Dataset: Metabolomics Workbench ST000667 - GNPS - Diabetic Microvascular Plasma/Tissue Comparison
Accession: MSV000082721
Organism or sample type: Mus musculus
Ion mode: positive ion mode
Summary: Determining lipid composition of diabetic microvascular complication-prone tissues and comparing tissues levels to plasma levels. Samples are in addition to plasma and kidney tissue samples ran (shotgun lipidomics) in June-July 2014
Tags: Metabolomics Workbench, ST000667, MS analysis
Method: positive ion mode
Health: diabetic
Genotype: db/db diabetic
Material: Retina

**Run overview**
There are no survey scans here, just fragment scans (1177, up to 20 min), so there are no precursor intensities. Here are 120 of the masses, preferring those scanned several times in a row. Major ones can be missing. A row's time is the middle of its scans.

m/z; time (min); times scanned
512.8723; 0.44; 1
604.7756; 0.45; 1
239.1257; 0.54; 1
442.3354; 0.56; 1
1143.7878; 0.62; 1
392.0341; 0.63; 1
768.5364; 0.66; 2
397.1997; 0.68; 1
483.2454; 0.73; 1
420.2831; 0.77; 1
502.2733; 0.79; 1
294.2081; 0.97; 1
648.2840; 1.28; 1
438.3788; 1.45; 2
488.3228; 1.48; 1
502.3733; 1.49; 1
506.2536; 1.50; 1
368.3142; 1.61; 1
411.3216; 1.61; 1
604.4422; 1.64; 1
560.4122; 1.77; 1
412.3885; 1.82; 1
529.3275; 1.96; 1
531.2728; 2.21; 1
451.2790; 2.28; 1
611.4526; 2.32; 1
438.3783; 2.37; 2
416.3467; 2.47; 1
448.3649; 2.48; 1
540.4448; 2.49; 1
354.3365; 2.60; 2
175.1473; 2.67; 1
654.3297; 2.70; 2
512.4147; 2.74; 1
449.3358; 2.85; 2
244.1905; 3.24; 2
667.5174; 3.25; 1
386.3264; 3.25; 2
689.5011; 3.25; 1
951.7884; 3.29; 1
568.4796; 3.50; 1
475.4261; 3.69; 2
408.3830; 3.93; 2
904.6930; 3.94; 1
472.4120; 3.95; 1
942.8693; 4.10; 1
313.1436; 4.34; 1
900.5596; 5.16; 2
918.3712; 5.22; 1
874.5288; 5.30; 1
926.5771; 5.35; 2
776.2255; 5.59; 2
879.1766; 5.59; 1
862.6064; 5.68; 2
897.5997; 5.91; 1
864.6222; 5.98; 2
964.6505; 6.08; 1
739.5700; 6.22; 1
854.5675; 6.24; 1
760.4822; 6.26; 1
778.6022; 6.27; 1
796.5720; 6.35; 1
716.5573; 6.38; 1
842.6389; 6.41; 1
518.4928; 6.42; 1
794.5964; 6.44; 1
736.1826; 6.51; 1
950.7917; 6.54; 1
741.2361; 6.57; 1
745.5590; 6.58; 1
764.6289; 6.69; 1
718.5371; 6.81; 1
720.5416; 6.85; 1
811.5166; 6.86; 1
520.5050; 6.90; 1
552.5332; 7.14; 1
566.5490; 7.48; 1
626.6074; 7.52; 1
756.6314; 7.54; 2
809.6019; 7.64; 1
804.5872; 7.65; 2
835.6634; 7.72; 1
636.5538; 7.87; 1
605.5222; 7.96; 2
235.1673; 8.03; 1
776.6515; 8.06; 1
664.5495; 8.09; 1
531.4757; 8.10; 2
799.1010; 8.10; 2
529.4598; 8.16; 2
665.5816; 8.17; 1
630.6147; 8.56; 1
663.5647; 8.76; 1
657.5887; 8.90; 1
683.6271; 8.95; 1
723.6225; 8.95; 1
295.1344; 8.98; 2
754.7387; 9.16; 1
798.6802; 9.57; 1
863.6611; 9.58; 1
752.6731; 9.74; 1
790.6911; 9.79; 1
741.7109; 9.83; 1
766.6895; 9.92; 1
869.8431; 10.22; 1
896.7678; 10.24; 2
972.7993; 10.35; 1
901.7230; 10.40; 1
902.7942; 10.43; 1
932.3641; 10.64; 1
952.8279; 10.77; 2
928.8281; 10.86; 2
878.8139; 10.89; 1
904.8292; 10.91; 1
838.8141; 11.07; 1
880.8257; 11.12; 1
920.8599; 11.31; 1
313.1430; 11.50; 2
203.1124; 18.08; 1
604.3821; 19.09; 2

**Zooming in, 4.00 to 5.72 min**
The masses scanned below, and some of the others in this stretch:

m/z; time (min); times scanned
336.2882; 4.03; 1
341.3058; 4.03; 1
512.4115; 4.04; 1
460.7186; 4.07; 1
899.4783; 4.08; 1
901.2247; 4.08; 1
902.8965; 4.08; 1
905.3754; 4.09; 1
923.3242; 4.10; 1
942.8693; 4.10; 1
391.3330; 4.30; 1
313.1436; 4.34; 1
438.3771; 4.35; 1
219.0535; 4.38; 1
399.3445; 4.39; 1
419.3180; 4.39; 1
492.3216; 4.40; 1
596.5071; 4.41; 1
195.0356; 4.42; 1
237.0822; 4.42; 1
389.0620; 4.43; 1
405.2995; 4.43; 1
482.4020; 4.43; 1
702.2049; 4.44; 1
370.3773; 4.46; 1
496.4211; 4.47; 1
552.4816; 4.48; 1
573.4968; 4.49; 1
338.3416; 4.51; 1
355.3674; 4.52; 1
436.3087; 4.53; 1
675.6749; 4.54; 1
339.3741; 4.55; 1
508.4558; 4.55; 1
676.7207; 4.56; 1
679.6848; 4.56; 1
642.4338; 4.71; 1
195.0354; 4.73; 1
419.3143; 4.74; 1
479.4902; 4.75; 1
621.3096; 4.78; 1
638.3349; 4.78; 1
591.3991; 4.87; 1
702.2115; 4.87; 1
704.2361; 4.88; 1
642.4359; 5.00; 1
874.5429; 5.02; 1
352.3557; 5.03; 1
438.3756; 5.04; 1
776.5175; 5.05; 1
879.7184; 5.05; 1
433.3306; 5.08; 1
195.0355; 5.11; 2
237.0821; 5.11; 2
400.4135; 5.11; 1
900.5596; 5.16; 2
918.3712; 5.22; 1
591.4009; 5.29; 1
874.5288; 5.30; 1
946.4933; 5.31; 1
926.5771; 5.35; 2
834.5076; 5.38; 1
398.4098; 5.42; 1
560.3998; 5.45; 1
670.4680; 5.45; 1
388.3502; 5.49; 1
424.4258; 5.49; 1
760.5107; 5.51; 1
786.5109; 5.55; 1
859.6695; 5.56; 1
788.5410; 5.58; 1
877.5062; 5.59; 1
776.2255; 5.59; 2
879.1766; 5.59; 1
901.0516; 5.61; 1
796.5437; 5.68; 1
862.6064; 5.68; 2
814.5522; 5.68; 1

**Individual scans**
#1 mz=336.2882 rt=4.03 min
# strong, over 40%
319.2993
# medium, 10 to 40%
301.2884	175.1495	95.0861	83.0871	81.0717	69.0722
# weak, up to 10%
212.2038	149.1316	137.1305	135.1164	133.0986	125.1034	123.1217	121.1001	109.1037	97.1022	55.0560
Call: Tentative composition C21H38NO2+. The call may need more than this one scan.

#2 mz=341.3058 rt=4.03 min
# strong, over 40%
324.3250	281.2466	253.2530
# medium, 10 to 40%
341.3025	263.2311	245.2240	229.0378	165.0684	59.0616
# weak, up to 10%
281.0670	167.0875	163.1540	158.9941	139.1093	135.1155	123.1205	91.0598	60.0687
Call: Tentative composition C21H41O3+. A better scan would help confirm this. Estimated probability 0.78.
Peak assignments:
- 253.2530 C17H33O+ loss of C4H8O2
- 281.2466 C18H33O2+ loss of C3H8O
- 341.3025 precursor

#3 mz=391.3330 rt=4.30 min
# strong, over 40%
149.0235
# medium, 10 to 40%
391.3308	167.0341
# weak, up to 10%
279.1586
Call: Ranked ion formulas (unconfirmed): C22H48O3P+, score 0.09. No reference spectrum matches.

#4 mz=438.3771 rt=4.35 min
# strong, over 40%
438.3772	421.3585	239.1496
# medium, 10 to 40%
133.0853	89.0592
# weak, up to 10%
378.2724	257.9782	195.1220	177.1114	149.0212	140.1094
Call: Likely formula C23H48O6 ([M+NH4]+, ion C23H52NO6+). Estimated probability 0.91. Class: Organooxygen compounds. A better scan would help confirm this.
Structure candidates for C23H48O6 [M+NH4]+, most likely first:
- 2-[2-[2-[2-(2-tridecoxyethoxy)ethoxy]ethoxy]ethoxy]ethanol, CCCCCCCCCCCCCOCCOCCOCCOCCOCCO, p=0.31
- other, p=0.69
Peak assignments:
- 195.1220 C8H19O5+
- 239.1496 C10H23O6+
- 438.3772 precursor

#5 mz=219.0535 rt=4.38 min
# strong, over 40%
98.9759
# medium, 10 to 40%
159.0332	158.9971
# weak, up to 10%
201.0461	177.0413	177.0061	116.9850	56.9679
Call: Likely metal adduct ion. Estimated probability 0.60.

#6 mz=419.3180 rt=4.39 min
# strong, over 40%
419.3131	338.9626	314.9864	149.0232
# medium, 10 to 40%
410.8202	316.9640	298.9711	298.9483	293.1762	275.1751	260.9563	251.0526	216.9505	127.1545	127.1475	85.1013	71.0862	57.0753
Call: Fragments with one fitting formula: 127.1475 C9H19+, 85.1013 C6H13+, 71.0862 C5H11+. Formula: undetermined. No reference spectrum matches.

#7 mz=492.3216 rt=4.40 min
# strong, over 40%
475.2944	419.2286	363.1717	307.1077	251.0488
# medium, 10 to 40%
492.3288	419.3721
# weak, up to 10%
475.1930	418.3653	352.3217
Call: Likely formula C28H43O4P ([M+NH4]+, ion C28H47NO4P+). Estimated probability 0.93. Class: Organic phosphoric acids and derivatives.
Structure candidates for C28H43O4P [M+NH4]+, most likely first:
- bis(2,4-ditert-butylphenyl) hydrogen phosphate, CC(C)(C)c1ccc(OP(=O)(O)Oc2ccc(C(C)(C)C)cc2C(C)(C)C)c(C(C)(C)C)c1, p=0.42
- other, p=0.58
Peak assignments:
- 307.1077 C16H20O4P+
- 363.1717 C20H28O4P+
- 475.2944 C28H44O4P+ loss of NH3
- 492.3288 precursor

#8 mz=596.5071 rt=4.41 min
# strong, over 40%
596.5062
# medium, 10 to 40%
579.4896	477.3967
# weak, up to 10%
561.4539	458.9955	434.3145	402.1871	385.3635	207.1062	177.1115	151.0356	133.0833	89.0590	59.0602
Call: The ion is C32H70NO8+. A better scan would help confirm this.

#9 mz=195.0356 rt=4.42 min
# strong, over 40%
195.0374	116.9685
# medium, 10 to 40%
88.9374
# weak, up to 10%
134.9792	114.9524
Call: Likely inorganic or metal-containing ion. Estimated probability 0.80.

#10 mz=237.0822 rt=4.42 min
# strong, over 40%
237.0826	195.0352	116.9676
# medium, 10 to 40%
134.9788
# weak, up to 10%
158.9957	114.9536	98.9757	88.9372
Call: Likely inorganic or metal-containing ion. Estimated probability 0.93.

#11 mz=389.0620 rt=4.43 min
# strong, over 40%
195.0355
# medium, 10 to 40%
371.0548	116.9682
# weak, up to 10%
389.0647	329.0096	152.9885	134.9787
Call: The ion at 195.0355 would be the monomer if this is a proton-bound dimer. Formula: undetermined. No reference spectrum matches.

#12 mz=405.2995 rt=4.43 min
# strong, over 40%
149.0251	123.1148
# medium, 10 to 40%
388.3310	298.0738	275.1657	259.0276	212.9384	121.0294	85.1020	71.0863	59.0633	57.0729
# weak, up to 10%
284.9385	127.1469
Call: Fragments with one fitting formula: 85.1020 C6H13+, 71.0863 C5H11+. Formula: undetermined. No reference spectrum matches.

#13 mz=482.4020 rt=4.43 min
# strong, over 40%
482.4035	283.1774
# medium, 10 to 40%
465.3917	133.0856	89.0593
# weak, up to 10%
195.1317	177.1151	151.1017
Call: The ion is C25H56NO7+. A better scan would help confirm this.

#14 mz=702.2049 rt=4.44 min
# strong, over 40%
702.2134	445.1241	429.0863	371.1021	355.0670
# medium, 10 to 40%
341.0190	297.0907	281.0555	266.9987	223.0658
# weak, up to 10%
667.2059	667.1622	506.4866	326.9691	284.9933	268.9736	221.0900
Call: Likely siloxane background ion. Estimated probability 0.95.

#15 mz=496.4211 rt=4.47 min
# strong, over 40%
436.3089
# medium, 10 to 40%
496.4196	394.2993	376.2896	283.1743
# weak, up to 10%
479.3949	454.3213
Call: The ion is C26H58NO7+. A better scan would help confirm this. Some main peaks are unassigned, so the spectrum may be mixed.

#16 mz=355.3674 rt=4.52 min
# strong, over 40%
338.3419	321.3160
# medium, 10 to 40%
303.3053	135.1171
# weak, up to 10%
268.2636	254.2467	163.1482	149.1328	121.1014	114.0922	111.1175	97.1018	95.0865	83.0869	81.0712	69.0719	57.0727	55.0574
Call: Tentative composition C22H47N2O+. Estimated probability 0.81.
Peak assignments:
- 95.0865 C7H11+
- 97.1018 C7H13+
- 111.1175 C8H15+
- 114.0922 C6H12NO+
- 121.1014 C9H13+
- 135.1171 C10H15+
- 149.1328 C11H17+
- 163.1482 C12H19+
- 254.2467 C16H32NO+
- 268.2636 C17H34NO+ loss of C5H13N
- 338.3419 C22H44NO+ loss of NH3

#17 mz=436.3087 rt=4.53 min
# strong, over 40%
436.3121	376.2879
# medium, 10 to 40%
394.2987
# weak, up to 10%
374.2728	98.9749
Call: Neutral losses: C2H2O to 394.2987, C2H4O2 to 376.2879. Ranked ion formulas (unconfirmed): C22H46NO5S+, score 0.20. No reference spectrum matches.

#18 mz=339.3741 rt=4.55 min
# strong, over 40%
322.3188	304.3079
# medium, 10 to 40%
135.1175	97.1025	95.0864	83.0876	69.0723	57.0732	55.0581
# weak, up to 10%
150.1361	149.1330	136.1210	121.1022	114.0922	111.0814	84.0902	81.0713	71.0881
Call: Fragments with one fitting formula: 135.1175 C10H15+, 114.0922 C6H12NO+, 95.0864 C7H11+. Formula: undetermined. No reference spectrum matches.

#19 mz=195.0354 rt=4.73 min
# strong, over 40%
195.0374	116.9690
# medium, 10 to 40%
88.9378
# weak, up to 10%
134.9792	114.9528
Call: Likely inorganic or metal-containing ion. Estimated probability 0.80.

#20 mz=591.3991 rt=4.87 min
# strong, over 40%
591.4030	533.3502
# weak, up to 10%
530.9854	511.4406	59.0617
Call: Ranked ion formulas (unconfirmed): C33H55N2O7+, score 0.08. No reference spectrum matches.

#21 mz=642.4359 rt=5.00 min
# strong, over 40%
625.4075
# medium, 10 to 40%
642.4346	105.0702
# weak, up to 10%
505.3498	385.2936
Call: Tentative composition C38H60NO7+. Estimated probability 0.51.
Structure candidates for C38H56O7 [M+NH4]+, most likely first:
- CCCCCCCCCCCCCCCC(=O)OCC(O)C1OC(c2ccc(C)cc2)OC2COC(c3ccc(C)cc3)OC21 (in silico), p=0.10
- other, p=0.90
Peak assignments:
- 105.0702 C8H9+
- 385.2936 C22H41O5+
- 505.3498 C30H49O6+
- 625.4075 C38H57O7+ loss of NH3
- 642.4346 precursor

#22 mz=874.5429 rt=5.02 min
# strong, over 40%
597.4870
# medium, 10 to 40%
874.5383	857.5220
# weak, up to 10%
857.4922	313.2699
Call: PI 36:5, C45H77O13P, [M+NH4]+; phosphatidylinositol by its class-specific fragments.
Peak assignments:
- 857.5220 C45H78O13P+ loss of NH3
- 874.5383 precursor

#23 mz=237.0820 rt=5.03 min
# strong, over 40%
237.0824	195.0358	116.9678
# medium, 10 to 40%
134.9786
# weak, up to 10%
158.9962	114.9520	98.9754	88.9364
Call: Likely inorganic or metal-containing ion. Estimated probability 0.93.

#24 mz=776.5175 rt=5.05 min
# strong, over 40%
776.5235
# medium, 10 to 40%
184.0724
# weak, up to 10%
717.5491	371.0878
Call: Likely formula C44H74NO8P ([M+H]+, ion C44H75NO8P+). Estimated probability 0.82.
Peak assignments:
- 184.0724 C5H15NO4P+
- 371.0878 C16H20O8P+
- 776.5235 precursor

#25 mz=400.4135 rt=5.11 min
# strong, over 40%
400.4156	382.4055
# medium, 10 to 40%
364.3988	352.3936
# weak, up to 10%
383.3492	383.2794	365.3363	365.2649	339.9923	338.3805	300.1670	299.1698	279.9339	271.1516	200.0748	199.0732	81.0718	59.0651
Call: Tentative composition C25H54NO2+. Estimated probability 0.87.
Peak assignments:
- 352.3936 C24H50N+ loss of CH4O2
- 382.4055 C25H52NO+ loss of H2O
- 400.4156 precursor

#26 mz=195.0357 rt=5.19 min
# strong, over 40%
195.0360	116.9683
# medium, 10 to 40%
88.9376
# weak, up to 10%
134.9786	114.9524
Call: Likely inorganic or metal-containing ion. Estimated probability 0.80.

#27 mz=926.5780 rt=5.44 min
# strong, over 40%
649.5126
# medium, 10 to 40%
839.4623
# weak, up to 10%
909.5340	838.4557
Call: Likely formula C49H81O13P ([M+NH4]+, ion C49H85NO13P+). A better scan would help confirm this. Estimated probability 0.70.

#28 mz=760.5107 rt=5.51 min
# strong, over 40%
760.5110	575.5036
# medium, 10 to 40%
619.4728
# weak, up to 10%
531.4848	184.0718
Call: Fragments are those of a phosphatidylserine. Mass fits PS 34:2, C40H74NO10P, as [M+H]+. Only the total of carbons and double bonds is known.
Peak assignments:
- 575.5036 C37H67O4+
- 760.5110 precursor

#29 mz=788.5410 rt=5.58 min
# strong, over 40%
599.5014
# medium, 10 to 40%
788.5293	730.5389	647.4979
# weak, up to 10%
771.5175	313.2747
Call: Fragments are those of a phosphatidylglycerol (or its isomer BMP). Mass fits PG 36:4, C42H75O10P, as [M+NH4]+.
Peak assignments:
- 313.2747 C19H37O3+
- 599.5014 C39H67O4+
- 647.4979 C36H72O7P+
- 730.5389 C40H77NO8P+ loss of C2H2O2
- 771.5175 C42H76O10P+ loss of NH3

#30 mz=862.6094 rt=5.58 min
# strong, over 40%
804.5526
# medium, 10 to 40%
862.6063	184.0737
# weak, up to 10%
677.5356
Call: Tentative composition C46H86NO13+. What was isolated is the M+2 isotope of that ion.

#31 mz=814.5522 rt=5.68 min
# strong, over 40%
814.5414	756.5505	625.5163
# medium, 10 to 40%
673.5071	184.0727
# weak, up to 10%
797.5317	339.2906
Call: The ion is C44H81NO10P+. Estimated probability 0.97. Class: Glycerophospholipids.
Peak assignments:
- 184.0727 C5H15NO4P+
- 339.2906 C21H39O3+
- 673.5071 C41H69O7+
- 756.5505 C42H79NO8P+ loss of C2H2O2
- 797.5317 C44H78O10P+ loss of NH3

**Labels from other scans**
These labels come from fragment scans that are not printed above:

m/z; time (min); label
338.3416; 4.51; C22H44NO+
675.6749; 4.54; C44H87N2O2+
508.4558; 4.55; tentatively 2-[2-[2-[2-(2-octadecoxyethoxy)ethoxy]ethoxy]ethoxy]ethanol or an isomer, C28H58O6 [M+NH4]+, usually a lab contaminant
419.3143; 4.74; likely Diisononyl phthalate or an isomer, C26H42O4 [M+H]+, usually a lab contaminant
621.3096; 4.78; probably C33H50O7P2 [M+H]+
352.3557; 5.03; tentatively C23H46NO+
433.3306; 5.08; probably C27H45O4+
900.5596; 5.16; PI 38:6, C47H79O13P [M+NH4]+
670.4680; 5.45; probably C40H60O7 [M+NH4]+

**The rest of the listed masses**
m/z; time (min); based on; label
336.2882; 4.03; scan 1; tentatively C21H38NO2+
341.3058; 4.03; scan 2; tentatively C21H41O3+
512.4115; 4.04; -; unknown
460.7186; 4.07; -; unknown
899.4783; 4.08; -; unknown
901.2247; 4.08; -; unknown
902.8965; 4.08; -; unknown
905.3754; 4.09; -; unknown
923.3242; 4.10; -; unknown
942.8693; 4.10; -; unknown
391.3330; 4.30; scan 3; unknown
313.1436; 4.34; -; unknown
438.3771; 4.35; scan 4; probably C23H48O6 [M+NH4]+
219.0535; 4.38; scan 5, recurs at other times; probably a metal adduct ion (perhaps background, or a peak's tail)
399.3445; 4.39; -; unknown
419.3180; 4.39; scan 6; unknown
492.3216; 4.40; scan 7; probably C28H43O4P [M+NH4]+
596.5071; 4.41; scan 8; probably C32H70NO8+
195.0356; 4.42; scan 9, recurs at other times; probably an inorganic or metal-containing ion (perhaps background, or a peak's tail)
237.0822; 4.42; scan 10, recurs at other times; probably an inorganic or metal-containing ion (perhaps background, or a peak's tail)
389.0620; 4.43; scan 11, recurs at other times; unknown (perhaps background, or a peak's tail)
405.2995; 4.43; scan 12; unknown
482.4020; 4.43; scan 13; probably C25H56NO7+
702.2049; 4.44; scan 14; probably a siloxane background ion
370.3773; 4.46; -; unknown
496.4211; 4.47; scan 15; probably C26H58NO7+ (the spectrum may be mixed)
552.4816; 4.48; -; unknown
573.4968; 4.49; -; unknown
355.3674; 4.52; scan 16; tentatively C22H47N2O+
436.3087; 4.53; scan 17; unknown
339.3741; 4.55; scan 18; unknown
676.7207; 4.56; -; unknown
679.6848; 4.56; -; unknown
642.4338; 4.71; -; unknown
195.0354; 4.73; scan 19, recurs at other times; probably an inorganic or metal-containing ion (perhaps background, or a peak's tail)
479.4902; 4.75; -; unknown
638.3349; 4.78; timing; probably [M+NH4]+ of the molecule that gives 621.3096 (C33H50O7P2)
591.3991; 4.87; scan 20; unknown
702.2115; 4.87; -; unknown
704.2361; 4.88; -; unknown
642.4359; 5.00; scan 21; tentatively C38H60NO7+
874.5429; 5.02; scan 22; PI 36:5, C45H77O13P [M+NH4]+
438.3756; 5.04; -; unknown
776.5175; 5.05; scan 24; probably C44H74NO8P [M+H]+
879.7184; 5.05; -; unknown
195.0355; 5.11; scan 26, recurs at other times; probably an inorganic or metal-containing ion (perhaps background, or a peak's tail)
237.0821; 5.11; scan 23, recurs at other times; probably an inorganic or metal-containing ion (perhaps background, or a peak's tail)
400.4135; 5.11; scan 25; tentatively C25H54NO2+
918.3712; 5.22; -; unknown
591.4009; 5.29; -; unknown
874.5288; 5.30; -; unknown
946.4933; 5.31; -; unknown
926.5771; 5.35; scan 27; probably C49H81O13P [M+NH4]+
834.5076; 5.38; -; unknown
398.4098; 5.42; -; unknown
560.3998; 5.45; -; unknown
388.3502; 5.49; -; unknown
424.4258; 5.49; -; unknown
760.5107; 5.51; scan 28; PS 34:2, C40H74NO10P [M+H]+
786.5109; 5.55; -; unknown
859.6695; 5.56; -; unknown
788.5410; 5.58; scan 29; PG 36:4 or its isomer BMP, C42H75O10P [M+NH4]+
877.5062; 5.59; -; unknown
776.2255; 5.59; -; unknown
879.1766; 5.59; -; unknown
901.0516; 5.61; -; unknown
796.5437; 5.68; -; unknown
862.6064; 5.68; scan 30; perhaps an isotope peak of C46H86NO13+
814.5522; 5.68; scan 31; C44H81NO10P+

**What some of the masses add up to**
- At 4.78 min, 2 masses probably come from one molecule, C33H50O7P2: 621.3096 [M+H]+ and 638.3349 [M+NH4]+.